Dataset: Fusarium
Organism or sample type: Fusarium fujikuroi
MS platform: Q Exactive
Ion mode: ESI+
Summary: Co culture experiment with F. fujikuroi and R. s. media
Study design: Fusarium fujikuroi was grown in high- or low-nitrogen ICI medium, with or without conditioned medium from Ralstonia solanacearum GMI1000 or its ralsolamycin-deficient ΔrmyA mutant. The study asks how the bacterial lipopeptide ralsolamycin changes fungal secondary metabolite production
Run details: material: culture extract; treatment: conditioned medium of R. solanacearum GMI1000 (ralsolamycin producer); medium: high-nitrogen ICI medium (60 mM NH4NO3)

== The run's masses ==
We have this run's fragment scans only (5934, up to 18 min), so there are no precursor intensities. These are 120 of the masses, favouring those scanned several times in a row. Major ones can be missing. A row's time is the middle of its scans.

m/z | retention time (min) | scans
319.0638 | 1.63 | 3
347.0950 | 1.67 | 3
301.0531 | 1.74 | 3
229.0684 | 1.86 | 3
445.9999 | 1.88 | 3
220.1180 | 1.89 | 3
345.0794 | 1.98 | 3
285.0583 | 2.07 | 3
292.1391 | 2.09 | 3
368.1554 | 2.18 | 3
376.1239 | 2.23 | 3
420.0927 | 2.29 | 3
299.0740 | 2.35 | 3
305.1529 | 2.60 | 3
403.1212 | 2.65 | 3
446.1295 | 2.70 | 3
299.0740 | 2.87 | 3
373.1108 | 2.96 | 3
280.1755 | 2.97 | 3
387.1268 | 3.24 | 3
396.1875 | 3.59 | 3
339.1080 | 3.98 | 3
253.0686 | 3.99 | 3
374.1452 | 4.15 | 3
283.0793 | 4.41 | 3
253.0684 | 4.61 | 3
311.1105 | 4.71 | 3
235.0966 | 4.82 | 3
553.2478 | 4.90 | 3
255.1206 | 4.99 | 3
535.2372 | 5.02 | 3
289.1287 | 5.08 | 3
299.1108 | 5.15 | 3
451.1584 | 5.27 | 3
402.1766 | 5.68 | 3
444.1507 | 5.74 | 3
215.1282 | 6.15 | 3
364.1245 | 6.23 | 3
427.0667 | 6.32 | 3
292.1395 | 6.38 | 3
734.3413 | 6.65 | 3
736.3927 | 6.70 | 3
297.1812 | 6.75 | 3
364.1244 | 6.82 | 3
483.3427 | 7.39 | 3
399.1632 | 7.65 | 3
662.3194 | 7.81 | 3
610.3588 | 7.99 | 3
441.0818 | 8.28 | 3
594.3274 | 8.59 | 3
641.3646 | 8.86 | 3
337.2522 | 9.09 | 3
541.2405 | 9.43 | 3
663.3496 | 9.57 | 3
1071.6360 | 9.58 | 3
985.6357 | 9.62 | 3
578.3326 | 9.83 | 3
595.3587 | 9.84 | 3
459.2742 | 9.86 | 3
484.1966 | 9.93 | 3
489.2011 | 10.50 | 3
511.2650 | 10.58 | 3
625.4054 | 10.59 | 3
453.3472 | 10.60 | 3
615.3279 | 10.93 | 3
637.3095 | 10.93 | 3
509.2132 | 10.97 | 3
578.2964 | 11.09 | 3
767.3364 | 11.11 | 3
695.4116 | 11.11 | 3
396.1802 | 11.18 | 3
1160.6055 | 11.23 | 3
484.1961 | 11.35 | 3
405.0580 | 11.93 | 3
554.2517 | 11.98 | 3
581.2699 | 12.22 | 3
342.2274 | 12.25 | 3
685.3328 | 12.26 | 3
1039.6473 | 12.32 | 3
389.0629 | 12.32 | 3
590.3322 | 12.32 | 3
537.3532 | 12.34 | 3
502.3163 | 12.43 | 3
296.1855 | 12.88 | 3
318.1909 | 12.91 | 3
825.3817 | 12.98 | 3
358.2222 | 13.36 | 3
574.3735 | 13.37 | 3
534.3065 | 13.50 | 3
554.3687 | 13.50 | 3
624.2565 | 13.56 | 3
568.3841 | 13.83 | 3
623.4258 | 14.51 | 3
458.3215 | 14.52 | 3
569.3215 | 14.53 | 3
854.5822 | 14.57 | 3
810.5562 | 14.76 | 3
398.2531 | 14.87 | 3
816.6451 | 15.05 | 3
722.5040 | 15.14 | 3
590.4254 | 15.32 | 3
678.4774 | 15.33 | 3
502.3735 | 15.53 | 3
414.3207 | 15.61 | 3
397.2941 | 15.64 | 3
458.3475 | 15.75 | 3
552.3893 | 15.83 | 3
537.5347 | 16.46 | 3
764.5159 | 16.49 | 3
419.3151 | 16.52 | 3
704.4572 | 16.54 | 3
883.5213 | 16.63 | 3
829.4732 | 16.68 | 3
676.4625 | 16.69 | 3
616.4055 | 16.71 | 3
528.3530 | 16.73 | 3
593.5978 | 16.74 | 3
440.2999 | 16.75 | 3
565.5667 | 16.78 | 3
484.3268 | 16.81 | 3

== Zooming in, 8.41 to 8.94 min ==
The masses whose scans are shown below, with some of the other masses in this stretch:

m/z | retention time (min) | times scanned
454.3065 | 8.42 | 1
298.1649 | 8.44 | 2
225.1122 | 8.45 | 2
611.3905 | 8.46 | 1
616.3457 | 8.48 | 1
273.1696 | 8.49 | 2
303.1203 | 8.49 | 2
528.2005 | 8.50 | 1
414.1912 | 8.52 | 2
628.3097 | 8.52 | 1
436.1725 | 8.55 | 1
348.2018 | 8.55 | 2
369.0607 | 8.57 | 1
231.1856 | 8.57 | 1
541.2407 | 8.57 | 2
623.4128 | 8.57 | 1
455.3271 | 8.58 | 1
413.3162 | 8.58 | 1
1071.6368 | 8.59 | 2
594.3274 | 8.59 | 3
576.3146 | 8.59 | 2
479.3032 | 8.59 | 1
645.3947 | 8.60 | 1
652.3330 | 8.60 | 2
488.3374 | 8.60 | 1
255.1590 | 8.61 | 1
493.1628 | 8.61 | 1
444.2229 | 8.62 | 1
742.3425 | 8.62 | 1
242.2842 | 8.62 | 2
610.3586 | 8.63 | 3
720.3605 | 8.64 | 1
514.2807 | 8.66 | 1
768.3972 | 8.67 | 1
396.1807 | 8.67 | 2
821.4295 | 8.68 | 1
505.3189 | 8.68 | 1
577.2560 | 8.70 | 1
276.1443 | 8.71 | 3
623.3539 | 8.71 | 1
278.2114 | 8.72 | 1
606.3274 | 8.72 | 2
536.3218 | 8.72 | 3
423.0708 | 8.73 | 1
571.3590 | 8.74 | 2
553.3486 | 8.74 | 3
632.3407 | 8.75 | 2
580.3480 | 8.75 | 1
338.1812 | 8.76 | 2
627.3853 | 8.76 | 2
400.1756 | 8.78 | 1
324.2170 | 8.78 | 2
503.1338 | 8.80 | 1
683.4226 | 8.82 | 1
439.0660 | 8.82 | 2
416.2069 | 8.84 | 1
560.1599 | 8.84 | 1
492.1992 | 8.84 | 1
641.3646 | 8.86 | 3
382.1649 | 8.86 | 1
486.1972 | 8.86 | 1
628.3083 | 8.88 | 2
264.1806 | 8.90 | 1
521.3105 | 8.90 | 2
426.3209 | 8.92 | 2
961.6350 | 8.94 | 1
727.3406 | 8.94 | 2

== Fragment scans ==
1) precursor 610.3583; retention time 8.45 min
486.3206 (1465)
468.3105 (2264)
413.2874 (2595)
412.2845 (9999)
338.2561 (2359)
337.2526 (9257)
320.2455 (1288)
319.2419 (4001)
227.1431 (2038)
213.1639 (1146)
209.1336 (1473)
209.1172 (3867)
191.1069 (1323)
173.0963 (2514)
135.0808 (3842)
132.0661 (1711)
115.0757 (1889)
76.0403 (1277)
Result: Candidate ion formulas, none certain: C32H52NO10+ 0.71. Under C32H52NO10+: peaks explained: 412.2845 C26H38NO3+, 337.2526 C24H33O+, 319.2419 C24H31+, 227.1431 C16H19O+, 213.1639 C16H21+, 209.1336 C16H17+, 209.1172 C12H17O3+, 191.1069 C12H15O2+, 173.0963 C12H13O+, 135.0808 C9H11O+, 115.0757 C6H11O2+. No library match.

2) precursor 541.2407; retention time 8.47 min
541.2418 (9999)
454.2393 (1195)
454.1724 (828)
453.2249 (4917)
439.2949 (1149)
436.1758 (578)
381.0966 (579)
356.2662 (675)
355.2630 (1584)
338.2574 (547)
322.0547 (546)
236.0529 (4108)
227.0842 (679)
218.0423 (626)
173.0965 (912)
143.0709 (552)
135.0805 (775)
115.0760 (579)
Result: Best ion formula, uncertain: C28H38NaO9+. Confidence 0.87.
Assigned peaks: 115.0760 C6H11O2+; 135.0805 C9H11O+; 173.0965 C12H13O+; 218.0423 C8H10O7+•; 381.0966 C19H18NaO7+; 436.1758 C22H28O9+•; 453.2249 C25H34NaO6+ (loss of C3H4O3); 541.2418 C28H38NaO9+ (precursor)

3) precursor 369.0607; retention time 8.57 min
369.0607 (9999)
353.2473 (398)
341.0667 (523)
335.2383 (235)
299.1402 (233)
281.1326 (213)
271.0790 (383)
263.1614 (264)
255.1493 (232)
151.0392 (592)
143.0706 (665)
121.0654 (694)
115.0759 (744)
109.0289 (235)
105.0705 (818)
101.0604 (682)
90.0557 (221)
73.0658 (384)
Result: Precursor loses CO to 341.0667. Small ions: 121.0654 C8H9O+, 115.0759 C6H11O2+, 109.0289 C6H5O2+, 105.0705 C8H9+, 101.0604 C5H9O2+, 90.0557 C3H8NO2+. No formula scored well. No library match.

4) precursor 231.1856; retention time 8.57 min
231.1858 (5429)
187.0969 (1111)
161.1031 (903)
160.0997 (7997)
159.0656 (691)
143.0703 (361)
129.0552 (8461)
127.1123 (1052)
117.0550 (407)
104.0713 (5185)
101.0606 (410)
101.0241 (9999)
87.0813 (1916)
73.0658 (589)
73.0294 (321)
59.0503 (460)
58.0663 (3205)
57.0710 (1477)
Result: No formula scored well. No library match.

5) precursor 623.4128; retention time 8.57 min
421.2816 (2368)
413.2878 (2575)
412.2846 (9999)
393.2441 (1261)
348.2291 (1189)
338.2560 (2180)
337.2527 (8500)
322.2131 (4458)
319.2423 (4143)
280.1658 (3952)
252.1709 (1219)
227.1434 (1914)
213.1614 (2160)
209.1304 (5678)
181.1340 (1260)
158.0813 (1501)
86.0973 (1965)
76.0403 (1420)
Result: Small ions: 86.0973 C5H12N+. Possible markers: 86.0973 (leucine or isoleucine immonium). No formula scored well. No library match.

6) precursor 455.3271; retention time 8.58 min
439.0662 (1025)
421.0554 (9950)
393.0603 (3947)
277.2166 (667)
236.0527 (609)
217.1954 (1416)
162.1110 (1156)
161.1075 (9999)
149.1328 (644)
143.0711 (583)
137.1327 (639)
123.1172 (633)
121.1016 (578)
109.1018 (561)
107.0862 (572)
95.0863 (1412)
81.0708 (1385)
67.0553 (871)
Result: Small ions: 161.1075 C10H13N2+, 149.1328 C11H17+, 137.1327 C10H17+, 123.1172 C9H15+, 121.1016 C9H13+, 109.1018 C8H13+, 107.0862 C8H11+, 95.0863 C7H11+, 81.0708 C6H9+. No formula scored well. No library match.

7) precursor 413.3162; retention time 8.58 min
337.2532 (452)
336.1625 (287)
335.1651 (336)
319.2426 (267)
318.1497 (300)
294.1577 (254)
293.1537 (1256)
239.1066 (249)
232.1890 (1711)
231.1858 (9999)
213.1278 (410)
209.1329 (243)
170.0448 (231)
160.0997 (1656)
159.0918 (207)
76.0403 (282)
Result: Candidate ion formulas, none certain: C26H41N2O2+ 0.56. If right, neutral C26H40N2O2, [M+H]+. Under C26H41N2O2+: fragments: 337.2532 C24H33O+, 231.1858 C15H23N2+, 213.1278 C15H17O+. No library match.

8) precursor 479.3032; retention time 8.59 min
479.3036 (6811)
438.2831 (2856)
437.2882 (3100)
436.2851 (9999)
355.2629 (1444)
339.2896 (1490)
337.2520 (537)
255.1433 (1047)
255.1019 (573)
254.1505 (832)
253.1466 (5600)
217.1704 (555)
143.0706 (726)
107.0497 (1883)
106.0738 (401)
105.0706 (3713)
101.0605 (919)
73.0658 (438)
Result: Small ions: 107.0497 C7H7O+, 105.0706 C8H9+, 101.0605 C5H9O2+. No formula scored well. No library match.

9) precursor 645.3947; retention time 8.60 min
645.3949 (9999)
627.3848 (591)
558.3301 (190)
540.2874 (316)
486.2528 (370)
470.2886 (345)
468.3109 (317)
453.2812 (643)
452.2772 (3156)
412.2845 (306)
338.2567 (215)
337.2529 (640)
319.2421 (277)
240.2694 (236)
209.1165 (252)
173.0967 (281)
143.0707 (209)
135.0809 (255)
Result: Small ions: 135.0809 C9H11O+. No formula scored well. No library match.

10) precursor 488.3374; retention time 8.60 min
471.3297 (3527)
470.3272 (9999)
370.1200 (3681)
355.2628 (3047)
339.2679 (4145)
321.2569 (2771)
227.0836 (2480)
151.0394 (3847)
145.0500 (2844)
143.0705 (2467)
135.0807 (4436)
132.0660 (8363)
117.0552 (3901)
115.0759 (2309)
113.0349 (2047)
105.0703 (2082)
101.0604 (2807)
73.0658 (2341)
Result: Best ion formula, uncertain: C29H46NO5+. Confidence 0.83. Class: Steroids and steroid derivatives.
Assigned peaks: 73.0658 C4H9O+; 101.0604 C5H9O2+; 105.0703 C8H9+; 115.0759 C6H11O2+; 117.0552 C5H9O3+; 132.0660 C5H10NO3+; 135.0807 C9H11O+; 145.0500 C6H9O4+; 151.0394 C8H7O3+; 339.2679 C24H35O+; 355.2628 C24H35O2+; 470.3272 C29H44NO4+ (loss of H2O)

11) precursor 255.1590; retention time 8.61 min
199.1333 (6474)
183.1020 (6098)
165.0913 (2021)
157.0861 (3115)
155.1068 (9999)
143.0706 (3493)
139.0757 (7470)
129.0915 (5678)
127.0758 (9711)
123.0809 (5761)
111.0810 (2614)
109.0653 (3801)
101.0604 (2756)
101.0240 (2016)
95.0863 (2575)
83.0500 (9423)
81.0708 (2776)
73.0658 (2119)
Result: Best ion formula, uncertain: C14H23O4+. Confidence 0.82.
Assigned peaks: 73.0658 C4H9O+; 81.0708 C6H9+; 83.0500 C5H7O+; 95.0863 C7H11+; 101.0240 C4H5O3+; 101.0604 C5H9O2+; 109.0653 C7H9O+; 111.0810 C7H11O+; 123.0809 C8H11O+; 127.0758 C7H11O2+; 129.0915 C7H13O2+; 139.0757 C8H11O2+; 155.1068 C9H15O2+; 157.0861 C8H13O3+ (loss of C6H10O); 165.0913 C10H13O2+ (loss of C4H10O2); 183.1020 C10H15O3+ (loss of C4H8O); 199.1333 C11H19O3+ (loss of C3H4O)

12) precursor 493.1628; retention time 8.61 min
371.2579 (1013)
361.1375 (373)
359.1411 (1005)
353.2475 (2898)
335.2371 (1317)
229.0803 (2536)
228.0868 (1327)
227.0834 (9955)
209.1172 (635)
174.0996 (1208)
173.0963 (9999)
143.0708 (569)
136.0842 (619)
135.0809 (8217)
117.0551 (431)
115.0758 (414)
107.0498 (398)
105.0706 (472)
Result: Small ions: 135.0809 C9H11O+. Candidate ion formulas, none certain: C23H29N2O8S+ 0.12. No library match.

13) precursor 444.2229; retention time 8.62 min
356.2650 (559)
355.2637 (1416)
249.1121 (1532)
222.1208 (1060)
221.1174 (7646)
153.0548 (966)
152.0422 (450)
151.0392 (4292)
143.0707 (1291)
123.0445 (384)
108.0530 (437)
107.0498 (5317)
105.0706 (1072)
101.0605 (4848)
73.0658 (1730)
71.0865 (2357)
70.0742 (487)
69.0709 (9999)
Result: Best ion formula, uncertain: C21H34NO9+. Another ion of the same compound would help confirm this. Confidence 0.68.
Assigned peaks: 69.0709 C5H9+; 71.0865 C5H11+; 73.0658 C4H9O+; 101.0605 C5H9O2+; 105.0706 C8H9+; 107.0498 C7H7O+; 151.0392 C8H7O3+; 153.0548 C8H9O3+; 221.1174 C13H17O3+; 249.1121 C14H17O4+

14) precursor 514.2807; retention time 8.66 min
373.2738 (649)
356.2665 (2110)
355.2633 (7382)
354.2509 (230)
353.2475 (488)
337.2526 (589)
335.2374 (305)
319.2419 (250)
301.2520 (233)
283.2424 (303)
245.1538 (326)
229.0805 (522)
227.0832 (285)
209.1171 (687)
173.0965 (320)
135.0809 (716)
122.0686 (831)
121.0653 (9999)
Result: Small ions: 135.0809 C9H11O+, 121.0653 C8H9O+. No formula scored well. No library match.

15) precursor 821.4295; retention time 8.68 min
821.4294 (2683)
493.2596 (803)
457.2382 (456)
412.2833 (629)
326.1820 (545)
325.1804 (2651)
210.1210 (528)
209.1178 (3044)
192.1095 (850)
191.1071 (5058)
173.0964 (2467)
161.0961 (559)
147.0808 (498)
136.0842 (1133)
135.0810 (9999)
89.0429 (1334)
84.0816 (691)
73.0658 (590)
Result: Small ions: 135.0810 C9H11O+, 84.0816 C5H10N+. No formula scored well. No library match.

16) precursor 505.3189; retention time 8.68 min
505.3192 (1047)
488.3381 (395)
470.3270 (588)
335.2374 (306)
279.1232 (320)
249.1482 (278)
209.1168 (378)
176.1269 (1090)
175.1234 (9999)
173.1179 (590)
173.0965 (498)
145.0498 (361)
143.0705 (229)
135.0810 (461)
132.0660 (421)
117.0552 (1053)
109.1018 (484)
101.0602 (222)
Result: Small ions: 173.1179 C9H17O3+, 117.0552 C5H9O3+. No formula scored well. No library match.

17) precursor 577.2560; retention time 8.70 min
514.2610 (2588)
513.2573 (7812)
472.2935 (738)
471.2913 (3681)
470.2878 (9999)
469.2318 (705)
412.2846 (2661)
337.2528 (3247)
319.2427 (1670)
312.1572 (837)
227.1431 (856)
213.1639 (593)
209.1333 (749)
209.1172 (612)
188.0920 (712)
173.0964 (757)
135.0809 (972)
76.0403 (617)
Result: Small ions: 135.0809 C9H11O+, 76.0403 C2H6NO2+. No formula scored well. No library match.

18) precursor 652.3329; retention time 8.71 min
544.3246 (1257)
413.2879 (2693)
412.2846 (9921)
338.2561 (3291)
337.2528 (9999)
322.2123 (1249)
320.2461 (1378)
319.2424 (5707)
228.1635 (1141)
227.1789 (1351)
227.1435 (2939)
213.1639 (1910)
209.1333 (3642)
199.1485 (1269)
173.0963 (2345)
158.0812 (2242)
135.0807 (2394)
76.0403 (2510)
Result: Small ions: 135.0807 C9H11O+. No formula scored well. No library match.

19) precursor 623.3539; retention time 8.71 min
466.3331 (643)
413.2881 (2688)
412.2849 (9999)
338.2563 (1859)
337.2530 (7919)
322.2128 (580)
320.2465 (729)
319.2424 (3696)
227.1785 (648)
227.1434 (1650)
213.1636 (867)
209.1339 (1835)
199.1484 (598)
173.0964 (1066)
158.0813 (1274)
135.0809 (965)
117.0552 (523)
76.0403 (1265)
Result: Small ions: 135.0809 C9H11O+, 117.0552 C5H9O3+. Candidate ion formulas, none certain: C32H51N2O10+ 0.16. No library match.

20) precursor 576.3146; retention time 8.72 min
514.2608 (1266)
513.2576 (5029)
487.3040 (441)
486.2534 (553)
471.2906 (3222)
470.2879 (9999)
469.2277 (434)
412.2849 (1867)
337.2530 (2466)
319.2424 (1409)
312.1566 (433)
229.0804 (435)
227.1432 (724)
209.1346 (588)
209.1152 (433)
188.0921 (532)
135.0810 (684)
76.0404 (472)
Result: Best ion formula, uncertain: C29H47NNaO9+. Another ion of the same compound would help confirm this. Confidence 0.65.
Assigned peaks: 76.0404 C2H6NO2+; 135.0810 C9H11O+; 188.0921 C8H14NO4+; 209.1152 C10H18NaO3+; 227.1432 C16H19O+; 337.2530 C24H33O+; 470.2879 C26H41NNaO5+; 487.3040 C27H44NaO6+ (loss of C2H3NO3)

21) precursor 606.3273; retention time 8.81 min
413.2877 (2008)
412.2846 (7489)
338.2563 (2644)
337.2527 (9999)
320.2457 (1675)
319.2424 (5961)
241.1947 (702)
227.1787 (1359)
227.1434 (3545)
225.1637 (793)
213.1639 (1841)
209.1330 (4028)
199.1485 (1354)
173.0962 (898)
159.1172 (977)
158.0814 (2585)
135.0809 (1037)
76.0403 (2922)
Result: Best ion formula, uncertain: C32H48NO10+. Confidence 0.55.
Assigned peaks: 76.0403 C2H6NO2+; 135.0809 C9H11O+; 158.0814 C7H12NO3+; 159.1172 C12H15+; 173.0962 C12H13O+; 199.1485 C15H19+; 209.1330 C16H17+; 213.1639 C16H21+; 225.1637 C17H21+; 227.1434 C16H19O+; 319.2424 C24H31+; 337.2527 C24H33O+; 412.2846 C26H38NO3+

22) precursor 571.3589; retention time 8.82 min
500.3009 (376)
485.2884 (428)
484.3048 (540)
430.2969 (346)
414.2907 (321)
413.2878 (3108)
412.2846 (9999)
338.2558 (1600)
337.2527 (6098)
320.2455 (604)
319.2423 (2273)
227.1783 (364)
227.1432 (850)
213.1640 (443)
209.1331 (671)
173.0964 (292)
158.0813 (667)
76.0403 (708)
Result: Best ion formula, uncertain: C29H51N2O9+.

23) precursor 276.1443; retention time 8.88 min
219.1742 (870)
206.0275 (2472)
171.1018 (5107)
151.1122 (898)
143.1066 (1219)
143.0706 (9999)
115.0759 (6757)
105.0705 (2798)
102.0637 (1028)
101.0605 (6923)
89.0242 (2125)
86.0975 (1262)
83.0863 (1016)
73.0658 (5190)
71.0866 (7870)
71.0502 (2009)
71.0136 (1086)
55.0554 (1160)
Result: Likely formula C12H18O6 ([M+NH4]+, ion C12H22NO6+). Confidence 0.82.
Assigned peaks: 71.0136 C3H3O2+; 71.0502 C4H7O+; 71.0866 C5H11+; 73.0658 C4H9O+; 83.0863 C6H11+; 89.0242 C3H5O3+; 101.0605 C5H9O2+; 105.0705 C8H9+; 115.0759 C6H11O2+; 143.1066 C8H15O2+; 151.1122 C10H15O+; 171.1018 C9H15O3+

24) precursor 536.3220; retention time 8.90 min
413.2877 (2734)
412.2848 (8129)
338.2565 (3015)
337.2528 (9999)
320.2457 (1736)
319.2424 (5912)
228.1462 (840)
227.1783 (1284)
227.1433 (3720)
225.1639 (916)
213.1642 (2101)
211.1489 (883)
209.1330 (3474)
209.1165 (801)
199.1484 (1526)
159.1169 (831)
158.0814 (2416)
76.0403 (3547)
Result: Small ions: 159.1169 C12H15+. No formula scored well. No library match.

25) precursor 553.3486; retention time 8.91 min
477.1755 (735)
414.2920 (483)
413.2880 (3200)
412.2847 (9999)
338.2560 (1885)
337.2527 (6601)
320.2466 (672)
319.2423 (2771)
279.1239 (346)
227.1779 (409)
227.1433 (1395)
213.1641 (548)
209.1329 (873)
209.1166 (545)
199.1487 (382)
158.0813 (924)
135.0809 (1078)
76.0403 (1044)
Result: Best ion formula, uncertain: C29H49N2O8+.

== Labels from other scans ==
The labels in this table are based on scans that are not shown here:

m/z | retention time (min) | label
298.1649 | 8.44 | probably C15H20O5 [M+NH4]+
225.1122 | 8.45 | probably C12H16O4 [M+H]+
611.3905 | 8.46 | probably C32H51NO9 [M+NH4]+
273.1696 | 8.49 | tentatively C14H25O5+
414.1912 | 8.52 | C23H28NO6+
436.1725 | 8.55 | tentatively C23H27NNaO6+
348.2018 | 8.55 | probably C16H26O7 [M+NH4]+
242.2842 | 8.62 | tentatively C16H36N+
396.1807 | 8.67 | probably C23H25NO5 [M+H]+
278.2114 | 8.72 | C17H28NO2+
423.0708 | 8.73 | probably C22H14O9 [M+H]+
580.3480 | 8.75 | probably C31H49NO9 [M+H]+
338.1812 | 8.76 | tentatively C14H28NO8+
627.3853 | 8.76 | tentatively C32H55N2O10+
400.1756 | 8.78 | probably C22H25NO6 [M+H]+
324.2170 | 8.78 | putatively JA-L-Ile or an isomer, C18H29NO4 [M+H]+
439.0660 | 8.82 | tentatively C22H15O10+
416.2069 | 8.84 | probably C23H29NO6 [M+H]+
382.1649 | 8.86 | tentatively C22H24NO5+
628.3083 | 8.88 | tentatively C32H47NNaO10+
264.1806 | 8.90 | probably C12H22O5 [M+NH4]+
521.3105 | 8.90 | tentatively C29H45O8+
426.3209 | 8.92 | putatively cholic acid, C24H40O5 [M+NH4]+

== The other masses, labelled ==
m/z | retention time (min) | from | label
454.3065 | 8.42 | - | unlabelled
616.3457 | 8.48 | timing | probably [M+Na]+ of the molecule that gives 611.3905 (C32H51NO9)
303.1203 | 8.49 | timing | probably [M+Na]+ of the molecule that gives 298.1649 (C15H20O5)
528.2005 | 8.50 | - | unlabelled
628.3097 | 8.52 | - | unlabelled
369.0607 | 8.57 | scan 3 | unlabelled
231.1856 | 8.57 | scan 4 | unlabelled
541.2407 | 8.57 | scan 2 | tentatively C28H38NaO9+
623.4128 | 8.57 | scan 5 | unlabelled
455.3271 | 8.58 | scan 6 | unlabelled
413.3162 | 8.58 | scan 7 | unlabelled
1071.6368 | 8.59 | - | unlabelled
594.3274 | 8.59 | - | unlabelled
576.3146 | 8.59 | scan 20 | tentatively C29H47NNaO9+
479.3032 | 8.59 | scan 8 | unlabelled
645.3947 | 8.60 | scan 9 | unlabelled
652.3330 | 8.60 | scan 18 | unlabelled
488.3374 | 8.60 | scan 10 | tentatively C29H46NO5+
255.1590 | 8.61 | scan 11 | tentatively C14H23O4+
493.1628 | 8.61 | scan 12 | unlabelled
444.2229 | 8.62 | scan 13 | tentatively C21H34NO9+
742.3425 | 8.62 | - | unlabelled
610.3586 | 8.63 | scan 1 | unlabelled
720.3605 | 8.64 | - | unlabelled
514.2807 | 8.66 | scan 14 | unlabelled
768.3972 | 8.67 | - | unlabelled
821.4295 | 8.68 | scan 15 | unlabelled
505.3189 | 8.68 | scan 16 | unlabelled
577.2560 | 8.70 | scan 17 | unlabelled
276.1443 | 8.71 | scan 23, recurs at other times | probably C12H18O6 [M+NH4]+ (perhaps background, or a peak's tail)
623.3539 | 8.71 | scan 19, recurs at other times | unlabelled (perhaps background, or a peak's tail)
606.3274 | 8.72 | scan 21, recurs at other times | tentatively C32H48NO10+ (perhaps background, or a peak's tail)
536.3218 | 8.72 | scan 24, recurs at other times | unlabelled (perhaps background, or a peak's tail)
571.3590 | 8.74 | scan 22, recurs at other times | tentatively C29H51N2O9+ (perhaps background, or a peak's tail)
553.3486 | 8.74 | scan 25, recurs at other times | tentatively C29H49N2O8+ (perhaps background, or a peak's tail)
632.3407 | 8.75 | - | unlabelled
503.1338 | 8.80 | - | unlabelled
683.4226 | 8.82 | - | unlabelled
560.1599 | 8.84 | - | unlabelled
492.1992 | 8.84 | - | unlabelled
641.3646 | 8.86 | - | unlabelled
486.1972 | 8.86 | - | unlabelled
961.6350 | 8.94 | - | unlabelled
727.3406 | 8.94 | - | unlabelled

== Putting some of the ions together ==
- At 8.44 min, 2 masses probably come from one molecule, C15H20O5: 298.1649 [M+NH4]+ and 303.1203 [M+Na]+.
- At 8.46 min, 2 masses probably come from one molecule, C32H51NO9: 611.3905 [M+NH4]+ and 616.3457 [M+Na]+.